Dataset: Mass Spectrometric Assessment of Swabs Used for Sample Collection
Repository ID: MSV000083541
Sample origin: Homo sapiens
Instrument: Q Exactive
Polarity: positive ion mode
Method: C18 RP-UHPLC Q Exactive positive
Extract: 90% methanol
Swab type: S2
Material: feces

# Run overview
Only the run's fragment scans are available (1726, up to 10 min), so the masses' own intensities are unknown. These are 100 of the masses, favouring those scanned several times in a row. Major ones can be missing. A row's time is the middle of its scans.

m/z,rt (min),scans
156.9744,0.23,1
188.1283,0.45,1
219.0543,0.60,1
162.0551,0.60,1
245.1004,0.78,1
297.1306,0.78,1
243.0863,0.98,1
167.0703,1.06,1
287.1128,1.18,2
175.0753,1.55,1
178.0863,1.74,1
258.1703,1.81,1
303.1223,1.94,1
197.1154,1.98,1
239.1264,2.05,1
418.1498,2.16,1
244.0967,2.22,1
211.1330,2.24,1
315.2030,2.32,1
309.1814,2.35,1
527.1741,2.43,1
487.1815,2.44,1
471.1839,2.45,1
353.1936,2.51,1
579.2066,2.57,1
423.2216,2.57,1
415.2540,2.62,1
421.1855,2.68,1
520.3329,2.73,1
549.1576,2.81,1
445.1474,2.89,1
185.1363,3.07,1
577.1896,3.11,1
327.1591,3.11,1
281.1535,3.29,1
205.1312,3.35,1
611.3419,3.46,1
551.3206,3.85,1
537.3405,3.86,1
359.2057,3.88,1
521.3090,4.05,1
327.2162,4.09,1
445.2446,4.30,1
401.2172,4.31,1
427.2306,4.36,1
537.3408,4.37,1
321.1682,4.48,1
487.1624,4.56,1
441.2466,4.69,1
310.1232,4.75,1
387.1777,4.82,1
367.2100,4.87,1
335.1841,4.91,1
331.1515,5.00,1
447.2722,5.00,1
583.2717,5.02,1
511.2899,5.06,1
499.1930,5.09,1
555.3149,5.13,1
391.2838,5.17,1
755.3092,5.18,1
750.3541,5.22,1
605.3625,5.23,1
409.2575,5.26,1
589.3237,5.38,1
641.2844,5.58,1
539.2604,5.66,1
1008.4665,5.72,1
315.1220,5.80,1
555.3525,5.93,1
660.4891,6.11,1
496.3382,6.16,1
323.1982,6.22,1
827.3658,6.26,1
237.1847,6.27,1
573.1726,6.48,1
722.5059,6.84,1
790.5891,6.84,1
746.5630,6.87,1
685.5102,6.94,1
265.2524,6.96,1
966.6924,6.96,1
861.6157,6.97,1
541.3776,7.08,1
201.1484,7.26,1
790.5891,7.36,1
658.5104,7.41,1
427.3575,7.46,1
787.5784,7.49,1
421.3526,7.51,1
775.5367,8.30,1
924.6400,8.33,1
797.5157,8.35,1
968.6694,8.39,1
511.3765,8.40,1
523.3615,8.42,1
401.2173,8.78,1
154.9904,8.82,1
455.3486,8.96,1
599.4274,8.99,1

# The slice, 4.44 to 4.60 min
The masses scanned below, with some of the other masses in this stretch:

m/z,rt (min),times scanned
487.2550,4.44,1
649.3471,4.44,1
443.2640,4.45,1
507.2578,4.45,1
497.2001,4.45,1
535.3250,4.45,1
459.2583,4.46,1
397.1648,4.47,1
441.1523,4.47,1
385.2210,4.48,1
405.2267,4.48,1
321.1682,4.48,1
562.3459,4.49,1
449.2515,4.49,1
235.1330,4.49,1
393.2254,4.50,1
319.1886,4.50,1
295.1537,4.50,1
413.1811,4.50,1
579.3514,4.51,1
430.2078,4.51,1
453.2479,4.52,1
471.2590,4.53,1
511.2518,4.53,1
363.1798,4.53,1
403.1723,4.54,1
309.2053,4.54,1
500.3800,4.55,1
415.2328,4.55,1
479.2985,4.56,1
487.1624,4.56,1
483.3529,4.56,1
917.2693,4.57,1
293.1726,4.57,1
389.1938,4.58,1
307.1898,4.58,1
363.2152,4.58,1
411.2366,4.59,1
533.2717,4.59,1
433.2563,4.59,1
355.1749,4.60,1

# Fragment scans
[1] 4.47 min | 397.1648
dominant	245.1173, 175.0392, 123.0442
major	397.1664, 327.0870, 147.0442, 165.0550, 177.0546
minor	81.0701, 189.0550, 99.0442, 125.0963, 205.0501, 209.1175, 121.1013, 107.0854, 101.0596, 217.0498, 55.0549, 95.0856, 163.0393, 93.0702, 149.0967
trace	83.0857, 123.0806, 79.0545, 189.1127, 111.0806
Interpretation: Tentative composition C23H25O6+.
Peak formulas, by exact mass:
397.1664 = C23H25O6+ (precursor)
327.0870 = C18H15O6+ (C5H10 lost)
245.1173 = C15H17O3+ (C8H8O3 lost)
217.0498 = C12H9O4+ (C11H16O2 lost)
209.1175 = C12H17O3+ (C11H8O3 lost)
205.0501 = C11H9O4+ (C12H16O2 lost)
189.1127 = C9H17O4+
189.0550 = C11H9O3+
177.0546 = C10H9O3+
175.0392 = C10H7O3+
165.0550 = C9H9O3+
163.0393 = C9H7O3+
149.0967 = C10H13O+
147.0442 = C9H7O2+
125.0963 = C8H13O+
123.0806 = C8H11O+
123.0442 = C7H7O2+
121.1013 = C9H13+
111.0806 = C7H11O+
107.0854 = C8H11+
101.0596 = C5H9O2+
99.0442 = C5H7O2+
95.0856 = C7H11+
93.0702 = C7H9+
83.0857 = C6H11+
81.0701 = C6H9+
79.0545 = C6H7+
55.0549 = C4H7+

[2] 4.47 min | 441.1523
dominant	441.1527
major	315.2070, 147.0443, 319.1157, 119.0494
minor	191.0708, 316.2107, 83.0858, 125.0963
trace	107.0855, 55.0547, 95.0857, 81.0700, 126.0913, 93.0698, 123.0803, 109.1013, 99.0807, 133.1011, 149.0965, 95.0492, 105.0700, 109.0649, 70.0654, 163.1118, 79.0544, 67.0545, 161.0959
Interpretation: Ion C22H26NaO8+, likely [M+Na]+ of C22H26O8; structure open.
Peak formulas, by exact mass:
441.1527 = C22H26NaO8+ (precursor)
319.1157 = C15H20NaO6+ (C7H6O2 lost)
191.0708 = C11H11O3+
163.1118 = C11H15O+
161.0959 = C11H13O+
149.0965 = C10H13O+
147.0443 = C9H7O2+
133.1011 = C10H13+
125.0963 = C8H13O+
123.0803 = C8H11O+
119.0494 = C8H7O+
109.1013 = C8H13+
109.0649 = C7H9O+
107.0855 = C8H11+
105.0700 = C8H9+
99.0807 = C6H11O+
95.0857 = C7H11+
95.0492 = C6H7O+
93.0698 = C7H9+
83.0858 = C6H11+
81.0700 = C6H9+
79.0544 = C6H7+
67.0545 = C5H7+
55.0547 = C4H7+

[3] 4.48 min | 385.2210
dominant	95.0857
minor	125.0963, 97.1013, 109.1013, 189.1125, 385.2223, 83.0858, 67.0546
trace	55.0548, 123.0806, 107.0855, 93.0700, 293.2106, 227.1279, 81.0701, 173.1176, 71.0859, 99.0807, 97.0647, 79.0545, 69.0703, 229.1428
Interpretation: Tentative composition C20H33O7+. This scan alone may not settle the call.
Peak formulas, by exact mass:
385.2223 = C20H33O7+ (precursor)
293.2106 = C18H29O3+ (C2H4O4 lost)
229.1428 = C12H21O4+ (C8H12O3 lost)
227.1279 = C12H19O4+ (C8H14O3 lost)
189.1125 = C9H17O4+ (C11H16O3 lost)
173.1176 = C9H17O3+
125.0963 = C8H13O+
123.0806 = C8H11O+
109.1013 = C8H13+
107.0855 = C8H11+
99.0807 = C6H11O+
97.1013 = C7H13+
97.0647 = C6H9O+
95.0857 = C7H11+
93.0700 = C7H9+
83.0858 = C6H11+
81.0701 = C6H9+
79.0545 = C6H7+
71.0859 = C5H11+
69.0703 = C5H9+
67.0546 = C5H7+
55.0548 = C4H7+

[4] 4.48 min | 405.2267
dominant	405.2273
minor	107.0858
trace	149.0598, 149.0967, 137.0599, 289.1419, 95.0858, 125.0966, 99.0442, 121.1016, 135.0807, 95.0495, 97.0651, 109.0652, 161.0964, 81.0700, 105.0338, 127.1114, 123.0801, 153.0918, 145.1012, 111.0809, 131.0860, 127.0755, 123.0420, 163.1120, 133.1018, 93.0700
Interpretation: Ion C23H33O6+, likely [M+H]+ of C23H32O6; structure open.
Peak formulas, by exact mass:
405.2273 = C23H33O6+ (precursor)
163.1120 = C11H15O+
161.0964 = C11H13O+
153.0918 = C9H13O2+
149.0967 = C10H13O+
149.0598 = C9H9O2+
145.1012 = C11H13+
137.0599 = C8H9O2+
135.0807 = C9H11O+
133.1018 = C10H13+
131.0860 = C10H11+
127.1114 = C8H15O+
127.0755 = C7H11O2+
125.0966 = C8H13O+
123.0801 = C8H11O+
121.1016 = C9H13+
111.0809 = C7H11O+
109.0652 = C7H9O+
107.0858 = C8H11+
105.0338 = C7H5O+
99.0442 = C5H7O2+
97.0651 = C6H9O+
95.0858 = C7H11+
95.0495 = C6H7O+
93.0700 = C7H9+
81.0700 = C6H9+

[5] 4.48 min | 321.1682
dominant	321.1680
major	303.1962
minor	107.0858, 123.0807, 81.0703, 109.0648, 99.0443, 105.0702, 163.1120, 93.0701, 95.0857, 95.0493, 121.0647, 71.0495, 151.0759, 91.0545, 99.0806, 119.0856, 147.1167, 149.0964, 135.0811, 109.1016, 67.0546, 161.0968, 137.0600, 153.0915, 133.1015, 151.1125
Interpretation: Tentative composition C16H26NaO5+. This ion alone may not settle the call.
Peak formulas, by exact mass:
321.1680 = C16H26NaO5+ (precursor)
163.1120 = C11H15O+ (C5H11NaO4 lost)
161.0968 = C11H13O+
153.0915 = C9H13O2+ (C7H13NaO3 lost)
151.1125 = C10H15O+ (C6H11NaO4 lost)
151.0759 = C9H11O2+ (C7H15NaO3 lost)
149.0964 = C10H13O+ (C6H13NaO4 lost)
147.1167 = C11H15+ (C5H11NaO5 lost)
137.0600 = C8H9O2+ (C8H17NaO3 lost)
135.0811 = C9H11O+ (C7H15NaO4 lost)
133.1015 = C10H13+ (C6H13NaO5 lost)
123.0807 = C8H11O+ (C8H15NaO4 lost)
121.0647 = C8H9O+
119.0856 = C9H11+
109.1016 = C8H13+
109.0648 = C7H9O+
107.0858 = C8H11+
105.0702 = C8H9+
99.0806 = C6H11O+
99.0443 = C5H7O2+
95.0857 = C7H11+
95.0493 = C6H7O+
93.0701 = C7H9+
91.0545 = C7H7+
81.0703 = C6H9+
71.0495 = C4H7O+
67.0546 = C5H7+

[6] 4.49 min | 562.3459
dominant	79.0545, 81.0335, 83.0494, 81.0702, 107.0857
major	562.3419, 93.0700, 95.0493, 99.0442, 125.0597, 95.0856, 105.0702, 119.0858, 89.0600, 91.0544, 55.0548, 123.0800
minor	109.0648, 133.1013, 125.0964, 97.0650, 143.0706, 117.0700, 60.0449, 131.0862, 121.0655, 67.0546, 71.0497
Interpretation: By mass alone: 143.0706 C7H11O3+, 133.1013 C10H13+, 131.0862 C10H11+, 125.0964 C8H13O+, 121.0655 C8H9O+, 119.0858 C9H11+, 117.0700 C9H9+, 109.0648 C7H9O+, 107.0857 C8H11+, 105.0702 C8H9+, 99.0442 C5H7O2+, 97.0650 C6H9O+, 95.0856 C7H11+, 95.0493 C6H7O+, 93.0700 C7H9+, 91.0544 C7H7+, 89.0600 C4H9O2+, 83.0494 C5H7O+, 81.0702 C6H9+, 81.0335 C5H5O+, 79.0545 C6H7+, 71.0497 C4H7O+, 67.0546 C5H7+, 60.0449 C2H6NO+, 55.0548 C4H7+.

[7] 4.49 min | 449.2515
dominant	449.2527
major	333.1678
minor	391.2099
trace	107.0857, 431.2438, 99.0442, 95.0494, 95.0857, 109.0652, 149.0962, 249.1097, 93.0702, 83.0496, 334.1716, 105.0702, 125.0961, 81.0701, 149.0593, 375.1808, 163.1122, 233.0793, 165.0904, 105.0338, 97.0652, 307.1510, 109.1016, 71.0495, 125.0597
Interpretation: Tentative composition C23H38NaO7+. This scan alone may not settle the call.
Peak formulas, by exact mass:
449.2527 = C23H38NaO7+ (precursor)
391.2099 = C20H32NaO6+ (C3H6O lost)
333.1678 = C17H26NaO5+ (C6H12O2 lost)
307.1510 = C15H24NaO5+ (C8H14O2 lost)
249.1097 = C12H18NaO4+
233.0793 = C11H14NaO4+
165.0904 = C10H13O2+
163.1122 = C11H15O+
149.0962 = C10H13O+
149.0593 = C9H9O2+
125.0961 = C8H13O+
125.0597 = C7H9O2+
109.1016 = C8H13+
109.0652 = C7H9O+
107.0857 = C8H11+
105.0702 = C8H9+
105.0338 = C7H5O+
99.0442 = C5H7O2+
97.0652 = C6H9O+
95.0857 = C7H11+
95.0494 = C6H7O+
93.0702 = C7H9+
83.0496 = C5H7O+
81.0701 = C6H9+
71.0495 = C4H7O+

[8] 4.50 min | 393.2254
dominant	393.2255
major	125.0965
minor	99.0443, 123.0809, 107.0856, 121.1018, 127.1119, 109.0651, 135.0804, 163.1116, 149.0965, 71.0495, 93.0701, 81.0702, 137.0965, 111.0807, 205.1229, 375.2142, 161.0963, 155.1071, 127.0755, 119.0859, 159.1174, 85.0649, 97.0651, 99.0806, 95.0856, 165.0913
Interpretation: Ion C20H34NaO6+, likely [M+Na]+ of C20H34O6; structure open.
Peak formulas, by exact mass:
393.2255 = C20H34NaO6+ (precursor)
375.2142 = C20H32NaO5+ (H2O lost)
205.1229 = C13H17O2+
165.0913 = C10H13O2+
163.1116 = C11H15O+
161.0963 = C11H13O+
159.1174 = C12H15+
155.1071 = C9H15O2+
149.0965 = C10H13O+
137.0965 = C9H13O+
135.0804 = C9H11O+
127.1119 = C8H15O+
127.0755 = C7H11O2+
125.0965 = C8H13O+
123.0809 = C8H11O+
121.1018 = C9H13+
119.0859 = C9H11+
111.0807 = C7H11O+
109.0651 = C7H9O+
107.0856 = C8H11+
99.0806 = C6H11O+
99.0443 = C5H7O2+
97.0651 = C6H9O+
95.0856 = C7H11+
93.0701 = C7H9+
85.0649 = C5H9O+
81.0702 = C6H9+
71.0495 = C4H7O+

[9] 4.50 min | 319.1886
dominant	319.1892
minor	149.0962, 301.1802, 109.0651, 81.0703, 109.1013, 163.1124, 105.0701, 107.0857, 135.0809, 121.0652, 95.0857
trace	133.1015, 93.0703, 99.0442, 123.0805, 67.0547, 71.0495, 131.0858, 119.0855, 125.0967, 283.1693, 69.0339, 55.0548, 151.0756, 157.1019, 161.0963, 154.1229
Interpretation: By mass alone: 163.1124 C11H15O+, 154.1229 C9H16NO+, 149.0962 C10H13O+, 135.0809 C9H11O+, 133.1015 C10H13+, 125.0967 C8H13O+, 123.0805 C8H11O+, 121.0652 C8H9O+, 119.0855 C9H11+, 109.1013 C8H13+, 109.0651 C7H9O+, 107.0857 C8H11+, 105.0701 C8H9+, 99.0442 C5H7O2+, 95.0857 C7H11+, 93.0703 C7H9+, 81.0703 C6H9+, 71.0495 C4H7O+, 69.0339 C4H5O+, 67.0547 C5H7+, 55.0548 C4H7+.

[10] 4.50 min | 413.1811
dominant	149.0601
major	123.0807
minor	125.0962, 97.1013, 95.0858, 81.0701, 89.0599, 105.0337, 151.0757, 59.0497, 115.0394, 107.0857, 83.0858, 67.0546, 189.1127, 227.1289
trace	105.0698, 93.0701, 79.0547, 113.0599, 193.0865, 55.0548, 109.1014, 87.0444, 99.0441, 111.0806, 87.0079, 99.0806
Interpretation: Ion C20H29O9+, likely [M+H]+ of C20H28O9; structure open. This scan alone may not settle the call.
Peak formulas, by exact mass:
227.1289 = C12H19O4+ (C8H10O5 lost)
193.0865 = C11H13O3+
189.1127 = C9H17O4+
151.0757 = C9H11O2+
149.0601 = C9H9O2+
125.0962 = C8H13O+
123.0807 = C8H11O+
115.0394 = C5H7O3+
113.0599 = C6H9O2+
111.0806 = C7H11O+
109.1014 = C8H13+
107.0857 = C8H11+
105.0698 = C8H9+
105.0337 = C7H5O+
99.0806 = C6H11O+
99.0441 = C5H7O2+
97.1013 = C7H13+
95.0858 = C7H11+
93.0701 = C7H9+
89.0599 = C4H9O2+
87.0444 = C4H7O2+
87.0079 = C3H3O3+
83.0858 = C6H11+
81.0701 = C6H9+
79.0547 = C6H7+
67.0546 = C5H7+
59.0497 = C3H7O+
55.0548 = C4H7+

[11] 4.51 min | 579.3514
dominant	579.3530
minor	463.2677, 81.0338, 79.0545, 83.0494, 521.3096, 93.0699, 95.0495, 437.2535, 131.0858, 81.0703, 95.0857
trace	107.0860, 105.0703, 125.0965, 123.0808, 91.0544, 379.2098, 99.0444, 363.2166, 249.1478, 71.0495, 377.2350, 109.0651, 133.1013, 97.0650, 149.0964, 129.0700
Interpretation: By mass alone: 149.0964 C10H13O+, 133.1013 C10H13+, 131.0858 C10H11+, 129.0700 C10H9+, 125.0965 C8H13O+, 123.0808 C8H11O+, 109.0651 C7H9O+, 107.0860 C8H11+, 105.0703 C8H9+, 99.0444 C5H7O2+, 97.0650 C6H9O+, 95.0857 C7H11+, 95.0495 C6H7O+, 93.0699 C7H9+, 91.0544 C7H7+, 83.0494 C5H7O+, 81.0703 C6H9+, 81.0338 C5H5O+, 79.0545 C6H7+, 71.0495 C4H7O+.

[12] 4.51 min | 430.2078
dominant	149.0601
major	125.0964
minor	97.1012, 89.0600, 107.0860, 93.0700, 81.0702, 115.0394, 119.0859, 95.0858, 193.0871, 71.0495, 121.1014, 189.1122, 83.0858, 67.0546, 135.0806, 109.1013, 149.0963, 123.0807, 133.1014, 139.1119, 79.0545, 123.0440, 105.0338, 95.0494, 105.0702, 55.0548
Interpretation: Comes out with scan 10, and the two masses fit one molecule, C20H28O9, as [M+H]+ there and [M+NH4]+ here. The ion is then C20H32NO9+.
Peak formulas, by exact mass:
193.0871 = C11H13O3+
189.1122 = C9H17O4+
149.0963 = C10H13O+
149.0601 = C9H9O2+
139.1119 = C9H15O+
135.0806 = C9H11O+
133.1014 = C10H13+
125.0964 = C8H13O+
123.0807 = C8H11O+
123.0440 = C7H7O2+
121.1014 = C9H13+
119.0859 = C9H11+
115.0394 = C5H7O3+
109.1013 = C8H13+
107.0860 = C8H11+
105.0702 = C8H9+
105.0338 = C7H5O+
97.1012 = C7H13+
95.0858 = C7H11+
95.0494 = C6H7O+
93.0700 = C7H9+
89.0600 = C4H9O2+
83.0858 = C6H11+
81.0702 = C6H9+
79.0545 = C6H7+
71.0495 = C4H7O+
67.0546 = C5H7+
55.0548 = C4H7+

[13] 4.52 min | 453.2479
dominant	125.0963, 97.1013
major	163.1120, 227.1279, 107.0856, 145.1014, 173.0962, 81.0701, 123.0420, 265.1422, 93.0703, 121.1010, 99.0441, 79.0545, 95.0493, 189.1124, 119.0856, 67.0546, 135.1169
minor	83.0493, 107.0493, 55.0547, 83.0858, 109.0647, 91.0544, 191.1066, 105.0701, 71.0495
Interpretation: The ion at 227.1279 would be the monomer if this is a proton-bound dimer. By mass alone: 163.1120 C11H15O+, 145.1014 C11H13+, 135.1169 C10H15+, 125.0963 C8H13O+, 121.1010 C9H13+, 119.0856 C9H11+, 107.0856 C8H11+, 107.0493 C7H7O+, 105.0701 C8H9+, 99.0441 C5H7O2+, 97.1013 C7H13+, 95.0493 C6H7O+, 93.0703 C7H9+, 91.0544 C7H7+, 83.0858 C6H11+, 83.0493 C5H7O+, 81.0701 C6H9+, 79.0545 C6H7+, 71.0495 C4H7O+, 67.0546 C5H7+, 55.0547 C4H7+.

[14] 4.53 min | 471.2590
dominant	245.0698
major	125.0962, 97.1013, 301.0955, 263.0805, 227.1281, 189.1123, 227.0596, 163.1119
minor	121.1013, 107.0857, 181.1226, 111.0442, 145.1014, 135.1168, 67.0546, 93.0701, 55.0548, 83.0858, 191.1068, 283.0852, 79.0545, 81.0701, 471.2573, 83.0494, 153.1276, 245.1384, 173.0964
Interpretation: Ion C24H39O9+, likely [M+H]+ of C24H38O9; structure open.
Peak formulas, by exact mass:
471.2573 = C24H39O9+ (precursor)
245.1384 = C12H21O5+
227.1281 = C12H19O4+
191.1068 = C12H15O2+
189.1123 = C9H17O4+
181.1226 = C11H17O2+
173.0964 = C12H13O+
163.1119 = C11H15O+
153.1276 = C10H17O+
145.1014 = C11H13+
135.1168 = C10H15+
125.0962 = C8H13O+
121.1013 = C9H13+
111.0442 = C6H7O2+
107.0857 = C8H11+
97.1013 = C7H13+
93.0701 = C7H9+
83.0858 = C6H11+
83.0494 = C5H7O+
81.0701 = C6H9+
79.0545 = C6H7+
67.0546 = C5H7+
55.0548 = C4H7+

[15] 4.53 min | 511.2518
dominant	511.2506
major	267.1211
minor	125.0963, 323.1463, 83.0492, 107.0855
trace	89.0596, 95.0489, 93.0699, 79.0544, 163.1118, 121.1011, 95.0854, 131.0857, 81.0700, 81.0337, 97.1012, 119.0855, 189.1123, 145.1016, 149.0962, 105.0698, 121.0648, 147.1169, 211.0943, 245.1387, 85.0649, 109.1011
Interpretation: Tentative composition C24H40NaO10+.
Peak formulas, by exact mass:
511.2506 = C24H40NaO10+ (precursor)
323.1463 = C15H24NaO6+ (C9H16O4 lost)
267.1211 = C12H20NaO5+
245.1387 = C12H21O5+
211.0943 = C9H16NaO4+
189.1123 = C9H17O4+
163.1118 = C11H15O+
149.0962 = C10H13O+
147.1169 = C11H15+
145.1016 = C11H13+
131.0857 = C10H11+
125.0963 = C8H13O+
121.1011 = C9H13+
121.0648 = C8H9O+
119.0855 = C9H11+
109.1011 = C8H13+
107.0855 = C8H11+
105.0698 = C8H9+
97.1012 = C7H13+
95.0854 = C7H11+
95.0489 = C6H7O+
93.0699 = C7H9+
89.0596 = C4H9O2+
85.0649 = C5H9O+
83.0492 = C5H7O+
81.0700 = C6H9+
81.0337 = C5H5O+
79.0544 = C6H7+

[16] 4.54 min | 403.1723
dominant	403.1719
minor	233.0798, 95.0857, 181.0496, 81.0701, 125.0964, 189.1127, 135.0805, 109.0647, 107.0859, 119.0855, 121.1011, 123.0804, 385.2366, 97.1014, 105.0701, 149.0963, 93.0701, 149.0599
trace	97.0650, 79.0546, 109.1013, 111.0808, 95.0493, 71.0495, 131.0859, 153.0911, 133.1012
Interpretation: Tentative composition C20H28NaO7+.
Peak formulas, by exact mass:
403.1719 = C20H28NaO7+ (precursor)
233.0798 = C11H14NaO4+ (C9H14O3 lost)
189.1127 = C9H17O4+
181.0496 = C9H9O4+
153.0911 = C9H13O2+
149.0963 = C10H13O+
149.0599 = C9H9O2+
135.0805 = C9H11O+
133.1012 = C10H13+
131.0859 = C10H11+
125.0964 = C8H13O+
123.0804 = C8H11O+
121.1011 = C9H13+
119.0855 = C9H11+
111.0808 = C7H11O+
109.1013 = C8H13+
109.0647 = C7H9O+
107.0859 = C8H11+
105.0701 = C8H9+
97.1014 = C7H13+
97.0650 = C6H9O+
95.0857 = C7H11+
95.0493 = C6H7O+
93.0701 = C7H9+
81.0701 = C6H9+
79.0546 = C6H7+
71.0495 = C4H7O+

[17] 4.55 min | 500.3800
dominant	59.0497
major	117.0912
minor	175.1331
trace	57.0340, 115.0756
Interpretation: [M+NH4]+ of C24H50O9, probably PPG (8), CC(O)COC(C)COC(C)COC(C)COC(C)COC(C)COC(C)COC(C)CO. Likely class: Organooxygen compounds.
Possible structures for C24H50O9 [M+NH4]+ (probability):
PPG (8), CC(O)COC(C)COC(C)COC(C)COC(C)COC(C)COC(C)COC(C)CO 72%
CC(O)COC(C)COC(C)COC(C)COCC(C)OCC(C)OCC(C)OCC(C)O 6%
none of these 22%
Peak formulas, by exact mass:
175.1331 = C9H19O3+
117.0912 = C6H13O2+
115.0756 = C6H11O2+
59.0497 = C3H7O+
57.0340 = C3H5O+

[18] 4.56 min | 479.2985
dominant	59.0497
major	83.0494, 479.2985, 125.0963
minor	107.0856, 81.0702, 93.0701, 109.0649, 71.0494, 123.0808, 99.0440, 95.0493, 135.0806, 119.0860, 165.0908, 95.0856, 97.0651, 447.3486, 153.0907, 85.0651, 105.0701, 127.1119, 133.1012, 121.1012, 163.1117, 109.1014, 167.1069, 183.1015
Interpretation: Composition C27H43O7+; not identified further.
Peak formulas, by exact mass:
479.2985 = C27H43O7+ (precursor)
183.1015 = C10H15O3+
167.1069 = C10H15O2+
165.0908 = C10H13O2+
163.1117 = C11H15O+
153.0907 = C9H13O2+
135.0806 = C9H11O+
133.1012 = C10H13+
127.1119 = C8H15O+
125.0963 = C8H13O+
123.0808 = C8H11O+
121.1012 = C9H13+
119.0860 = C9H11+
109.1014 = C8H13+
109.0649 = C7H9O+
107.0856 = C8H11+
105.0701 = C8H9+
99.0440 = C5H7O2+
97.0651 = C6H9O+
95.0856 = C7H11+
95.0493 = C6H7O+
93.0701 = C7H9+
85.0651 = C5H9O+
83.0494 = C5H7O+
81.0702 = C6H9+
71.0494 = C4H7O+
59.0497 = C3H7O+

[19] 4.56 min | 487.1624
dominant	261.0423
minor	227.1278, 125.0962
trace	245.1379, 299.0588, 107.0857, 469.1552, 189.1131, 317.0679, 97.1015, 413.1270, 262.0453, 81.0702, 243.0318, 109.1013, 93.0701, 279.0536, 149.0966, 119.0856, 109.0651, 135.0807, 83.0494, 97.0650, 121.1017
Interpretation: By mass alone: 125.0962 C8H13O+, 109.1013 C8H13+, 107.0857 C8H11+, 97.1015 C7H13+, 81.0702 C6H9+. Formula candidates: C22H31O10S+, score 0.21.

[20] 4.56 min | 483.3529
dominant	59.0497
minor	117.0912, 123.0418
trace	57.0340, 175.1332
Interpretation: Elutes with scan 17, and the two masses fit one molecule, C24H50O9, as [M+NH4]+ there and [M+H]+ here. Neutral formula C24H50O9 ([M+H]+); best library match PPG (8), SMILES CC(O)COC(C)COC(C)COC(C)COC(C)COC(C)COC(C)COC(C)CO.
Peak formulas, by exact mass:
175.1332 = C9H19O3+
117.0912 = C6H13O2+
59.0497 = C3H7O+
57.0340 = C3H5O+

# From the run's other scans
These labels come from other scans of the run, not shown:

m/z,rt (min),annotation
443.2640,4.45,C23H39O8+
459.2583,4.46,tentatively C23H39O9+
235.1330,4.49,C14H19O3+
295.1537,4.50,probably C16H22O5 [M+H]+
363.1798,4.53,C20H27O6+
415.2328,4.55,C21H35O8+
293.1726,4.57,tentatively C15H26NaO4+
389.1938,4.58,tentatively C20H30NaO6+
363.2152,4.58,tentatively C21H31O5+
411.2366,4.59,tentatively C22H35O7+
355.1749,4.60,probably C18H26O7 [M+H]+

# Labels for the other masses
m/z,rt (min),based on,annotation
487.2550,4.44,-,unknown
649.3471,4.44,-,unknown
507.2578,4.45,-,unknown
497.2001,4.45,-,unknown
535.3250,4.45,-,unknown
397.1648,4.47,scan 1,tentatively C23H25O6+
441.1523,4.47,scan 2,probably C22H26O8 [M+Na]+
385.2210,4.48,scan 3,tentatively C20H33O7+
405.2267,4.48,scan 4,probably C23H32O6 [M+H]+
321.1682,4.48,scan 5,tentatively C16H26NaO5+
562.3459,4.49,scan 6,unknown
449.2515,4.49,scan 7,tentatively C23H38NaO7+
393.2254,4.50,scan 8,probably C20H34O6 [M+Na]+
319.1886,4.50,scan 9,unknown
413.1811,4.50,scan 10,probably C20H28O9 [M+H]+
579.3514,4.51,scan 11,unknown
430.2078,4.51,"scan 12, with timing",probably [M+NH4]+ of the molecule that gives 413.1811 (C20H28O9)
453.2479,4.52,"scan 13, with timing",probably [M+H-H2O]+ of the molecule that gives 471.2590 (C24H38O9)
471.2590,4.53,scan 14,probably C24H38O9 [M+H]+
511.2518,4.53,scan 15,tentatively C24H40NaO10+
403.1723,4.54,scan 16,tentatively C20H28NaO7+
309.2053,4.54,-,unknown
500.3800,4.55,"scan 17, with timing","probably [M+NH4]+ of the molecule that gives 483.3529 (putatively PPG (8)), usually a lab contaminant"
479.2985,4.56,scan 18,C27H43O7+
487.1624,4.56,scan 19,unknown
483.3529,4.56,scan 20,"putatively PPG (8), C24H50O9 [M+H]+, usually a lab contaminant"
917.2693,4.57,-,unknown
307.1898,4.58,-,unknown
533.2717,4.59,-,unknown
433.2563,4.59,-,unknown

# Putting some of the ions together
- At 4.50 min, 2 masses probably come from one molecule, C20H28O9: 413.1811 [M+H]+ and 430.2078 [M+NH4]+.
- At 4.53 min, 2 masses probably come from one molecule, C24H38O9: 471.2590 [M+H]+ and 453.2479 [M+H-H2O]+.
- At 4.56 min, 2 masses probably come from one molecule, putatively PPG (8) (C24H50O9), usually a lab contaminant: 483.3529 [M+H]+ and 500.3800 [M+NH4]+.